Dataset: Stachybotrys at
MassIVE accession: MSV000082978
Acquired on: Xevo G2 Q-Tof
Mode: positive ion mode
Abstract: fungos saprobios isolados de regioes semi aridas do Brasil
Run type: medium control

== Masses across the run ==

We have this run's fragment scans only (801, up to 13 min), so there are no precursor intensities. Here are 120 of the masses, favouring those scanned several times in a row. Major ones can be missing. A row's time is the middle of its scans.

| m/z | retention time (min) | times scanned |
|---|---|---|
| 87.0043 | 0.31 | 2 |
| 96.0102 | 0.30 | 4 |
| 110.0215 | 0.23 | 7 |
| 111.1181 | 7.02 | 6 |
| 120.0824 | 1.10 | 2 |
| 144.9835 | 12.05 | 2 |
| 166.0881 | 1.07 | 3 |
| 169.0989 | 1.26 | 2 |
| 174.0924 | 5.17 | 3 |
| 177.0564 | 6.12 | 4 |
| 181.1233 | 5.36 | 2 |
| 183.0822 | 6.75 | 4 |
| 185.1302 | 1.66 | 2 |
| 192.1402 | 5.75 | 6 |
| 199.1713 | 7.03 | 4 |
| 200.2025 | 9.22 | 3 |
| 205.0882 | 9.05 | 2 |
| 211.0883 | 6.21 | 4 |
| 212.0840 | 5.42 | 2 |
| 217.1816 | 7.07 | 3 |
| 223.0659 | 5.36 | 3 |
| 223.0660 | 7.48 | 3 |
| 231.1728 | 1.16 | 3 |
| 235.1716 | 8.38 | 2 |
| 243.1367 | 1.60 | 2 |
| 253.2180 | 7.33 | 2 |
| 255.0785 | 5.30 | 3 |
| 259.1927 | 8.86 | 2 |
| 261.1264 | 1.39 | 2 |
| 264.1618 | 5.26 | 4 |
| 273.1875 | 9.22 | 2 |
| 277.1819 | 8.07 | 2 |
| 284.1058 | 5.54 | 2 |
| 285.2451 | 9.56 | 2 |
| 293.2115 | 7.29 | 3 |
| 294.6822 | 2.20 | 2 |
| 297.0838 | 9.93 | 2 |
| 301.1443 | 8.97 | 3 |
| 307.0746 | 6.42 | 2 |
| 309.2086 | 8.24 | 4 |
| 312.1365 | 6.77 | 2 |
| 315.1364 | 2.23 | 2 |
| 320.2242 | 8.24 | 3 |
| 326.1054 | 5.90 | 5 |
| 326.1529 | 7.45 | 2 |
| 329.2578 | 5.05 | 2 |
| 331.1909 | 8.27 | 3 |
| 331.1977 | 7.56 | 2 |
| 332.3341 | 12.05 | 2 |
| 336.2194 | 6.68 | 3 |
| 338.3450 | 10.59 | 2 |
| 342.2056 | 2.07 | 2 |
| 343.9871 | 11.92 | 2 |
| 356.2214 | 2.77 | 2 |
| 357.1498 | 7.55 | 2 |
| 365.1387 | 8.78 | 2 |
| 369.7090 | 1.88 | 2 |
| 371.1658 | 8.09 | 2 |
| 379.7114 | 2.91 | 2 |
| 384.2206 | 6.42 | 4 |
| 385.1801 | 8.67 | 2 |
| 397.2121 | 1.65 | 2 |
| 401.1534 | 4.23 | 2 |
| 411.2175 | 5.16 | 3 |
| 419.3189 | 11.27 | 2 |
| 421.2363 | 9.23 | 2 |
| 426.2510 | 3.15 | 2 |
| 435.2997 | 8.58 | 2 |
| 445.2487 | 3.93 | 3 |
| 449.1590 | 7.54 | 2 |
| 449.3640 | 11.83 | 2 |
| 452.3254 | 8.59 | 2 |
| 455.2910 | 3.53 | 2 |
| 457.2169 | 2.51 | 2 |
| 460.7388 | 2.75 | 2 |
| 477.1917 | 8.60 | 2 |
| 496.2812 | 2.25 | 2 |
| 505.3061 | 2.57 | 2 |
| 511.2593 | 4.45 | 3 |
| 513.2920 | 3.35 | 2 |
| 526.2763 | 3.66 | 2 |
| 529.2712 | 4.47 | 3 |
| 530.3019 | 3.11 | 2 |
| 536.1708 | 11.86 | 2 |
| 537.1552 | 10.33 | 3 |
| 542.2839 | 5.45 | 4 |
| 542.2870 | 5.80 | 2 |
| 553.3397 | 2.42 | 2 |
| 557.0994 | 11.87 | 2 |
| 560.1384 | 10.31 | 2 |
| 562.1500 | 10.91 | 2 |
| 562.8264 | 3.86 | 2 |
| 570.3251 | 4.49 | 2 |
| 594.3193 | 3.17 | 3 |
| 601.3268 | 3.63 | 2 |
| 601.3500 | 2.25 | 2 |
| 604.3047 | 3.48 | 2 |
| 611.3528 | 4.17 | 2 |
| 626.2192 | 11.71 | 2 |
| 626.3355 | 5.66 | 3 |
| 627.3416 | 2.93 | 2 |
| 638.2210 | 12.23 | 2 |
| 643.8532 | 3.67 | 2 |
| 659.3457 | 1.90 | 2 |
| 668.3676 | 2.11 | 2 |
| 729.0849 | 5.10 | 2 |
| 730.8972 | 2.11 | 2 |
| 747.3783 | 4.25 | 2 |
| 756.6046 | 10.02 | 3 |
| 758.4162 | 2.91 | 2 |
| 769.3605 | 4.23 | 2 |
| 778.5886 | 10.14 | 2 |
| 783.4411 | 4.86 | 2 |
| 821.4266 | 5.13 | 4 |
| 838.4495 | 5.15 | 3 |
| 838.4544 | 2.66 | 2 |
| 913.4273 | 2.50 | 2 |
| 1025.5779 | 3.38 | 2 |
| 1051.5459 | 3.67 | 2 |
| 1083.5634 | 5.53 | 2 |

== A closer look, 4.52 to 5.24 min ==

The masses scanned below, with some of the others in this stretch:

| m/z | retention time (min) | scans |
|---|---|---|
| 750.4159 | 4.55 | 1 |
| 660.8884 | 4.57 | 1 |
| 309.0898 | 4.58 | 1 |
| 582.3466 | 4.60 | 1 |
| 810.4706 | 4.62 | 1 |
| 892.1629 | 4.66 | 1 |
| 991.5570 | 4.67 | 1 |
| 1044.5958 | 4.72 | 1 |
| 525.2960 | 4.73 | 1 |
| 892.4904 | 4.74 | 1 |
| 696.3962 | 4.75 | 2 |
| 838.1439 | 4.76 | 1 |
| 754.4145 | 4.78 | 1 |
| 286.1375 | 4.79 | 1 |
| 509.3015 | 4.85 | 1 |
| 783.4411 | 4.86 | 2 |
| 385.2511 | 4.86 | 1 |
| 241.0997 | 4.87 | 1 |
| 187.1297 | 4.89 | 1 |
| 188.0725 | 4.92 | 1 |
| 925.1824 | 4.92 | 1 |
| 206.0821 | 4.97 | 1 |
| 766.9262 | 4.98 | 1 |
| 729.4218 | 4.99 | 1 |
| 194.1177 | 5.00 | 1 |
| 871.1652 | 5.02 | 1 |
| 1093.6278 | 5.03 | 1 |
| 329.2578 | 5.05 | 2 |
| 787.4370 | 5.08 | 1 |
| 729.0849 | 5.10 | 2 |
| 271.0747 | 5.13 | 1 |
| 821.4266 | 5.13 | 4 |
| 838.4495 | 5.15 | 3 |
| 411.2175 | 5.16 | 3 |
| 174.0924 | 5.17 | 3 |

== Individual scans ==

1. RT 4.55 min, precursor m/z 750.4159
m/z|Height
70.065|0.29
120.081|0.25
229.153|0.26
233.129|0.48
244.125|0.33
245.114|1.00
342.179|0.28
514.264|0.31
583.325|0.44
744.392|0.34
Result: Small ions: 120.081 C8H10N+, 70.065 C4H8N+. Commonly read as 120.081 (phenylalanine immonium), 70.065 (proline immonium), though other structures fit.

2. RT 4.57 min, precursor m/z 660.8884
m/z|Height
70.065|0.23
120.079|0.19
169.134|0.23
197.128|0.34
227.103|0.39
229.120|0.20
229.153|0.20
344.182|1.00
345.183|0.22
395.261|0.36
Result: Small ions: 169.134 C9H17N2O+, 70.065 C4H8N+. Commonly read as 70.065 (proline immonium), though other structures fit.

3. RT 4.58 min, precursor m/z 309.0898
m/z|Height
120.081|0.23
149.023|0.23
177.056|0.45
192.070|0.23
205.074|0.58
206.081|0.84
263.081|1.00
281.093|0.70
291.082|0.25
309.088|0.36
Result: Ion C17H13N2O4+, likely [M+H]+ of C17H12N2O4; structure open.

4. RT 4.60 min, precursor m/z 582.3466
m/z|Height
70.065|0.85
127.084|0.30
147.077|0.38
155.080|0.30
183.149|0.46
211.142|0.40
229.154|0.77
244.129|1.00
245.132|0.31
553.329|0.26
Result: Small ions: 70.065 C4H8N+. Commonly read as 70.065 (proline immonium), though other structures fit.

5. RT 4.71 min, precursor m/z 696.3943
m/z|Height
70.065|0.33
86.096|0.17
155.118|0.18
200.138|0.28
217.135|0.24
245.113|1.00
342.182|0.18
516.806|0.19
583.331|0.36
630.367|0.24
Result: Small ions: 155.118 C8H15N2O+, 86.096 C5H12N+, 70.065 C4H8N+. Commonly read as 86.096 (leucine or isoleucine immonium), 70.065 (proline immonium), though other structures fit.

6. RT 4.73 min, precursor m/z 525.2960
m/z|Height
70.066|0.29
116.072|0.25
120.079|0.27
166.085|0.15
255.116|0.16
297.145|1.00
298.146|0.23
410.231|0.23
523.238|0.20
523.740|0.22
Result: Small ions: 70.066 C4H8N+. Commonly read as 70.066 (proline immonium), though other structures fit.

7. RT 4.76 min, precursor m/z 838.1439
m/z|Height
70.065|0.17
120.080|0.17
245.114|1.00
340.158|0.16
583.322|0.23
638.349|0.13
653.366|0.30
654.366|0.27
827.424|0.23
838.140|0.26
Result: Small ions: 70.065 C4H8N+. Commonly read as 70.065 (proline immonium), though other structures fit.

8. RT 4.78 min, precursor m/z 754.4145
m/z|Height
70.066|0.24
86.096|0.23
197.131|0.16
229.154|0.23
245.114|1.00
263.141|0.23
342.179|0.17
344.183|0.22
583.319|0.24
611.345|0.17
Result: Small ions: 86.096 C5H12N+, 70.066 C4H8N+. Commonly read as 86.096 (leucine or isoleucine immonium), 70.066 (proline immonium), though other structures fit.

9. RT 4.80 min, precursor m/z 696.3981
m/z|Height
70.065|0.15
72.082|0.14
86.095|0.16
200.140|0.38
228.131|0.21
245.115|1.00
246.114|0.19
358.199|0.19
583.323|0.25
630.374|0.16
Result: Small ions: 86.095 C5H12N+, 72.082 C4H10N+, 70.065 C4H8N+. Commonly read as 86.095 (leucine or isoleucine immonium), 70.065 (proline immonium), though other structures fit.

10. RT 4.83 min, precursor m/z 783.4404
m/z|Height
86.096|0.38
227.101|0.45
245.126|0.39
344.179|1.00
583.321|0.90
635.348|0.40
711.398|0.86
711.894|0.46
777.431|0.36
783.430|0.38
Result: Small ions: 86.096 C5H12N+. Commonly read as 86.096 (leucine or isoleucine immonium), though other structures fit.

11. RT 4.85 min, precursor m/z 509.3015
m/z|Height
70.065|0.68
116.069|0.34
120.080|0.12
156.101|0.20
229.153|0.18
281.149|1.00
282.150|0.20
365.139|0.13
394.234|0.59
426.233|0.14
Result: Small ions: 70.065 C4H8N+. Commonly read as 70.065 (proline immonium), though other structures fit.

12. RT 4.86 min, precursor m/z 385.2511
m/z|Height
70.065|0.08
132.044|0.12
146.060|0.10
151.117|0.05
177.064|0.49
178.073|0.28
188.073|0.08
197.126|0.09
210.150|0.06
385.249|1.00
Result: Ion C23H33N2O3+, likely [M+H]+ of C23H32N2O3; structure open.

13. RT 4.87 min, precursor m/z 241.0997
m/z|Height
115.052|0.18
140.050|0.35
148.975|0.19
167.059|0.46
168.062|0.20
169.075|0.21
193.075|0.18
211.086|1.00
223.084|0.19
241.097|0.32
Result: Ion C14H13N2O2+, likely [M+H]+ of C14H12N2O2; structure open. Estimated probability 0.90.
Ranked candidates for C14H12N2O2 [M+H]+:
  CCOC(=O)c1cc2c(cn1)[nH]c1ccccc12: 25%
  1-Ethoxycarbonyl-beta-carboline, CCOC(=O)c1nccc2c1[nH]c1ccccc12: 4%
  none of these: 71%
Peak formulas, by exact mass:
  m/z 140.050 C10H6N+
  m/z 167.059 C11H7N2+ loss of C3H6O2
  m/z 169.075 C11H9N2+ loss of C3H4O2
  m/z 193.075 C13H9N2+ loss of CH4O2
  m/z 211.086 C13H11N2O+ loss of CH2O
  m/z 241.097 precursor

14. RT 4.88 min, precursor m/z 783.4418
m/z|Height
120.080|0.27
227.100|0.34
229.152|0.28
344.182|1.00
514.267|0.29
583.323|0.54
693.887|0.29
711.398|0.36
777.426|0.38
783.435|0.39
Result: Small ions: 120.080 C8H10N+. Commonly read as 120.080 (phenylalanine immonium), though other structures fit.

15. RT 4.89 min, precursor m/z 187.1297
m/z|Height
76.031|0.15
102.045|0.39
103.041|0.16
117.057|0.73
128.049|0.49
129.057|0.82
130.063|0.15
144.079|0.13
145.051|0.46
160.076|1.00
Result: Unassigned.

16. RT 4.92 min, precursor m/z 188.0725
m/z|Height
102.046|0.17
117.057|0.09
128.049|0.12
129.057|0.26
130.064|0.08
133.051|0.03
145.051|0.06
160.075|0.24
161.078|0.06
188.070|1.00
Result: Composition C11H10NO2+; not identified further. Estimated probability 1.00.
Peak formulas, by exact mass:
  m/z 102.046 C8H6+•
  m/z 117.057 C8H7N+•
  m/z 128.049 C9H6N+ loss of C2H4O2
  m/z 129.057 C9H7N+•
  m/z 130.064 C9H8N+ loss of C2H2O2
  m/z 145.051 C9H7NO+•
  m/z 160.075 C10H10NO+ loss of CO
  m/z 188.070 precursor

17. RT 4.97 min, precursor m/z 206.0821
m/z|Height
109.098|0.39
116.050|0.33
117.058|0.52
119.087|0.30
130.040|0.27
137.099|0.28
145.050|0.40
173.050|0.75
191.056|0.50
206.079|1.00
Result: Small ions: 116.050 C8H6N+.

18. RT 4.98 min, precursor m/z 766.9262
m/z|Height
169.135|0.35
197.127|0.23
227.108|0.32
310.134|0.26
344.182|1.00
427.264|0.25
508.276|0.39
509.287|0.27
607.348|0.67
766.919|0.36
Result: No confident match or formula.

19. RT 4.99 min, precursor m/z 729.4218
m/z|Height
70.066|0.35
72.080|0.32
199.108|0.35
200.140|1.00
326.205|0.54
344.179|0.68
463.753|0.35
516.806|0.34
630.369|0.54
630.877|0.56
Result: Small ions: 72.080 C4H10N+, 70.066 C4H8N+. Commonly read as 70.066 (proline immonium), though other structures fit.

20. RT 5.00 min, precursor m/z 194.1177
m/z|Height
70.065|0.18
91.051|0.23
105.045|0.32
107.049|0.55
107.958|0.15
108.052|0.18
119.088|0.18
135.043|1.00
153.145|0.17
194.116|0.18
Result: Neutral losses: C3H9N to 135.043. Small ions: 107.049 C7H7O+, 70.065 C4H8N+. Commonly read as 70.065 (proline immonium), though other structures fit.

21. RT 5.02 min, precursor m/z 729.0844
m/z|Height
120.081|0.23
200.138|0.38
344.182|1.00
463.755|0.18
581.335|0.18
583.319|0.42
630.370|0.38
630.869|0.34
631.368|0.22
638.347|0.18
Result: Small ions: 120.081 C8H10N+. Commonly read as 120.081 (phenylalanine immonium), though other structures fit.

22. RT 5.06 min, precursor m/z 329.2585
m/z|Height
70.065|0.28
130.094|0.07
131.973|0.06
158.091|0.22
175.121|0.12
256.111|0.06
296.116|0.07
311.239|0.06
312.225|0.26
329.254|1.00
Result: Small ions: 70.065 C4H8N+. Commonly read as 70.065 (proline immonium), though other structures fit.

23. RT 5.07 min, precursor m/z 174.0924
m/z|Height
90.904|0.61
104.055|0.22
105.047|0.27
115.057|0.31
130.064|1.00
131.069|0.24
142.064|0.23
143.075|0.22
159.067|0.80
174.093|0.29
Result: Ion C11H12NO+, likely [M+H]+ of C11H11NO; structure open. Much of the strong signal is not assigned to this ion.

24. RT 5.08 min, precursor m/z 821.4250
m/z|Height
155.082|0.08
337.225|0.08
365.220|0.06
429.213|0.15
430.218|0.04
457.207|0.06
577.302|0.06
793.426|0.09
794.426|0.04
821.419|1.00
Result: Ion C41H57N8O10+, likely [M+H]+ of C41H56N8O10; structure open. This scan alone may not settle the call. Estimated probability 0.75.
Peak formulas, by exact mass:
  m/z 155.082 C7H11N2O2+
  m/z 793.426 C40H57N8O9+ loss of CO
  m/z 821.419 precursor

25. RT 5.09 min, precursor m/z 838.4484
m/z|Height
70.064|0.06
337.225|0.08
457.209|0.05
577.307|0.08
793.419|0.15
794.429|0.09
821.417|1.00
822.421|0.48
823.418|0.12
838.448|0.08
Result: Comes out with scan 24, and the two masses fit one molecule, C41H56N8O10, as [M+H]+ there and [M+NH4]+ here. From this scan alone: Neutral losses: NH3 to 821.417, CH3NO to 793.419. Small ions: 70.064 C4H8N+.

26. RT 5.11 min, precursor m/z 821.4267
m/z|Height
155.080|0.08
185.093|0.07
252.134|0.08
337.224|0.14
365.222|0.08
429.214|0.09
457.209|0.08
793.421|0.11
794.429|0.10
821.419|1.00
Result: Ion C41H57N8O10+, likely [M+H]+ of C41H56N8O10; structure open. Estimated probability 0.77.
Peak formulas, by exact mass:
  m/z 155.080 C5H9N5O+•
  m/z 185.093 C8H13N2O3+
  m/z 252.134 C12H18N3O3+
  m/z 365.222 C23H29N2O2+
  m/z 793.421 C40H57N8O9+ loss of CO
  m/z 821.419 precursor

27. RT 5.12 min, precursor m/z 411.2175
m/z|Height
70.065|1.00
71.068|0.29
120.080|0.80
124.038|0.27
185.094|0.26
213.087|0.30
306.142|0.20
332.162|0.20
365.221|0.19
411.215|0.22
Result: Small ions: 120.080 C8H10N+, 70.065 C4H8N+. Commonly read as 120.080 (phenylalanine immonium), 70.065 (proline immonium), though other structures fit.

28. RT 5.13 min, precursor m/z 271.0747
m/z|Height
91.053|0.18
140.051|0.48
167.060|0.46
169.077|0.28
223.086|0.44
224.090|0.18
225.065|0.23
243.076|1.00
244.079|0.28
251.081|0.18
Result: Best ion formula, uncertain: C14H11N2O4+. This scan alone may not settle the call.

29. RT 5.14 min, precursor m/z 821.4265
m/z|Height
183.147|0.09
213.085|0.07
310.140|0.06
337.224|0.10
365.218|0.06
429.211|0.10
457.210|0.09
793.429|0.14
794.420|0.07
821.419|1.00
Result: Ion C41H57N8O10+, likely [M+H]+ of C41H56N8O10; structure open. Estimated probability 0.77.

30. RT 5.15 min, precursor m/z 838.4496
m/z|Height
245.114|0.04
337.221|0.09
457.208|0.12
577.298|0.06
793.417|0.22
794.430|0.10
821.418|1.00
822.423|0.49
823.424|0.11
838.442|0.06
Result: Elutes with scan 24, and the two masses fit one molecule, C41H56N8O10, as [M+H]+ there and [M+NH4]+ here. Without that clue: Neutral losses: NH3 to 821.418, CH3NO to 793.417.

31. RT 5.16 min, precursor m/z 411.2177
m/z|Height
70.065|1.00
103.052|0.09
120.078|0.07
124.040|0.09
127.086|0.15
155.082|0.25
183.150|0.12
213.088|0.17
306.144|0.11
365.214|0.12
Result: Small ions: 70.065 C4H8N+. Commonly read as 70.065 (proline immonium), though other structures fit.

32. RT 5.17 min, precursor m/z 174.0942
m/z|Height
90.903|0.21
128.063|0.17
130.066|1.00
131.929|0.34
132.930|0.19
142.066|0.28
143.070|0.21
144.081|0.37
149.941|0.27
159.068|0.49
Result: Ion C11H12NO+, likely [M+H]+ of C11H11NO; structure open. This scan alone may not settle the call. Estimated probability 0.71.
Ranked candidates for C11H11NO [M+H]+:
  4-Amino-2-methyl-1-naphthol, Cc1cc(N)c2ccccc2c1O: 12%
  none of these: 88%
Peak formulas, by exact mass:
  m/z 128.063 C10H8+•
  m/z 130.066 C9H8N+ loss of C2H4O
  m/z 142.066 C10H8N+ loss of CH4O
  m/z 144.081 C10H10N+ loss of CH2O
  m/z 159.068 C10H9NO+•

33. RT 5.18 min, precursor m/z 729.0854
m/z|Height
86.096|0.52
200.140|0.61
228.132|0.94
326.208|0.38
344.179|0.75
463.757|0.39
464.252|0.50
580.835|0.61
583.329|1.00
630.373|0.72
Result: Small ions: 86.096 C5H12N+. Commonly read as 86.096 (leucine or isoleucine immonium), though other structures fit.

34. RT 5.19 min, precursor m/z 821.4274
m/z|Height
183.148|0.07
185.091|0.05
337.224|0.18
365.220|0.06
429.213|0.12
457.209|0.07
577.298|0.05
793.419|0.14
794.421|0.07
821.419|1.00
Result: Ion C41H57N8O10+, likely [M+H]+ of C41H56N8O10; structure open. Estimated probability 0.76.
Peak formulas, by exact mass:
  m/z 183.148 C10H19N2O+
  m/z 185.091 C8H13N2O3+
  m/z 793.419 C40H57N8O9+ loss of CO
  m/z 821.419 precursor

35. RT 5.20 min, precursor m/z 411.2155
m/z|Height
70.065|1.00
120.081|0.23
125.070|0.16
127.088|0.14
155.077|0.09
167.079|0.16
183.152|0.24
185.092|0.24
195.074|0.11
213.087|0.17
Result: Small ions: 127.088 C6H11N2O+, 120.081 C8H10N+, 70.065 C4H8N+. Commonly read as 120.081 (phenylalanine immonium), 70.065 (proline immonium), though other structures fit.

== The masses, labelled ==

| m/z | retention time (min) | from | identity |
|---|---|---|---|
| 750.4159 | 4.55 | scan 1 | unknown |
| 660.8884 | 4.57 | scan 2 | unknown |
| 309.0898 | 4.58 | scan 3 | probably C17H12N2O4 [M+H]+ |
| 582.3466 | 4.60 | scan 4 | unknown |
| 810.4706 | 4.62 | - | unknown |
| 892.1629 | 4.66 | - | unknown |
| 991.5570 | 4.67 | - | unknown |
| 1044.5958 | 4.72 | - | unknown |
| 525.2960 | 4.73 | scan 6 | unknown |
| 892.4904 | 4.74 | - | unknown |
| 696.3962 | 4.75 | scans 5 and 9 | unknown |
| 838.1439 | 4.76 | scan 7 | unknown |
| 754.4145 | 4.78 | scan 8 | unknown |
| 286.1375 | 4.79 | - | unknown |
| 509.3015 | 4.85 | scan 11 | unknown |
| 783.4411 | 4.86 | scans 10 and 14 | unknown |
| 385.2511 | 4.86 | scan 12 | probably C23H32N2O3 [M+H]+ |
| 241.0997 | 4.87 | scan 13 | probably C14H12N2O2 [M+H]+ |
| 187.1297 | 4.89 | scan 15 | unknown |
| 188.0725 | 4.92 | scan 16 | C11H10NO2+ |
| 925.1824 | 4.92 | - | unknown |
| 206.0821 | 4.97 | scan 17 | unknown |
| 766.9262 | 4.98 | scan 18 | unknown |
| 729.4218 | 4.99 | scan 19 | unknown |
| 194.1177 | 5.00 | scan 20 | unknown |
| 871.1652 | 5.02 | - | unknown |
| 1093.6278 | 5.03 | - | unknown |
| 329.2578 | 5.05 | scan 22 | unknown |
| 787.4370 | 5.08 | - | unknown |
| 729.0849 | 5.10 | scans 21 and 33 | unknown |
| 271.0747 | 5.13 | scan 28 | tentatively C14H11N2O4+ |
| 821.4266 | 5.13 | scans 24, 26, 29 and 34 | probably C41H56N8O10 [M+H]+ |
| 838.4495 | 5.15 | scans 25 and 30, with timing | probably [M+NH4]+ of the molecule that gives 821.4266 (C41H56N8O10) |
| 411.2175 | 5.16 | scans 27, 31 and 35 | unknown |
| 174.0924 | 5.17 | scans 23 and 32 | probably C11H11NO [M+H]+ (the spectrum may be mixed) |

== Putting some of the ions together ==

- At 5.13 min, 2 masses probably come from one molecule, C41H56N8O10: 821.4266 [M+H]+ and 838.4495 [M+NH4]+.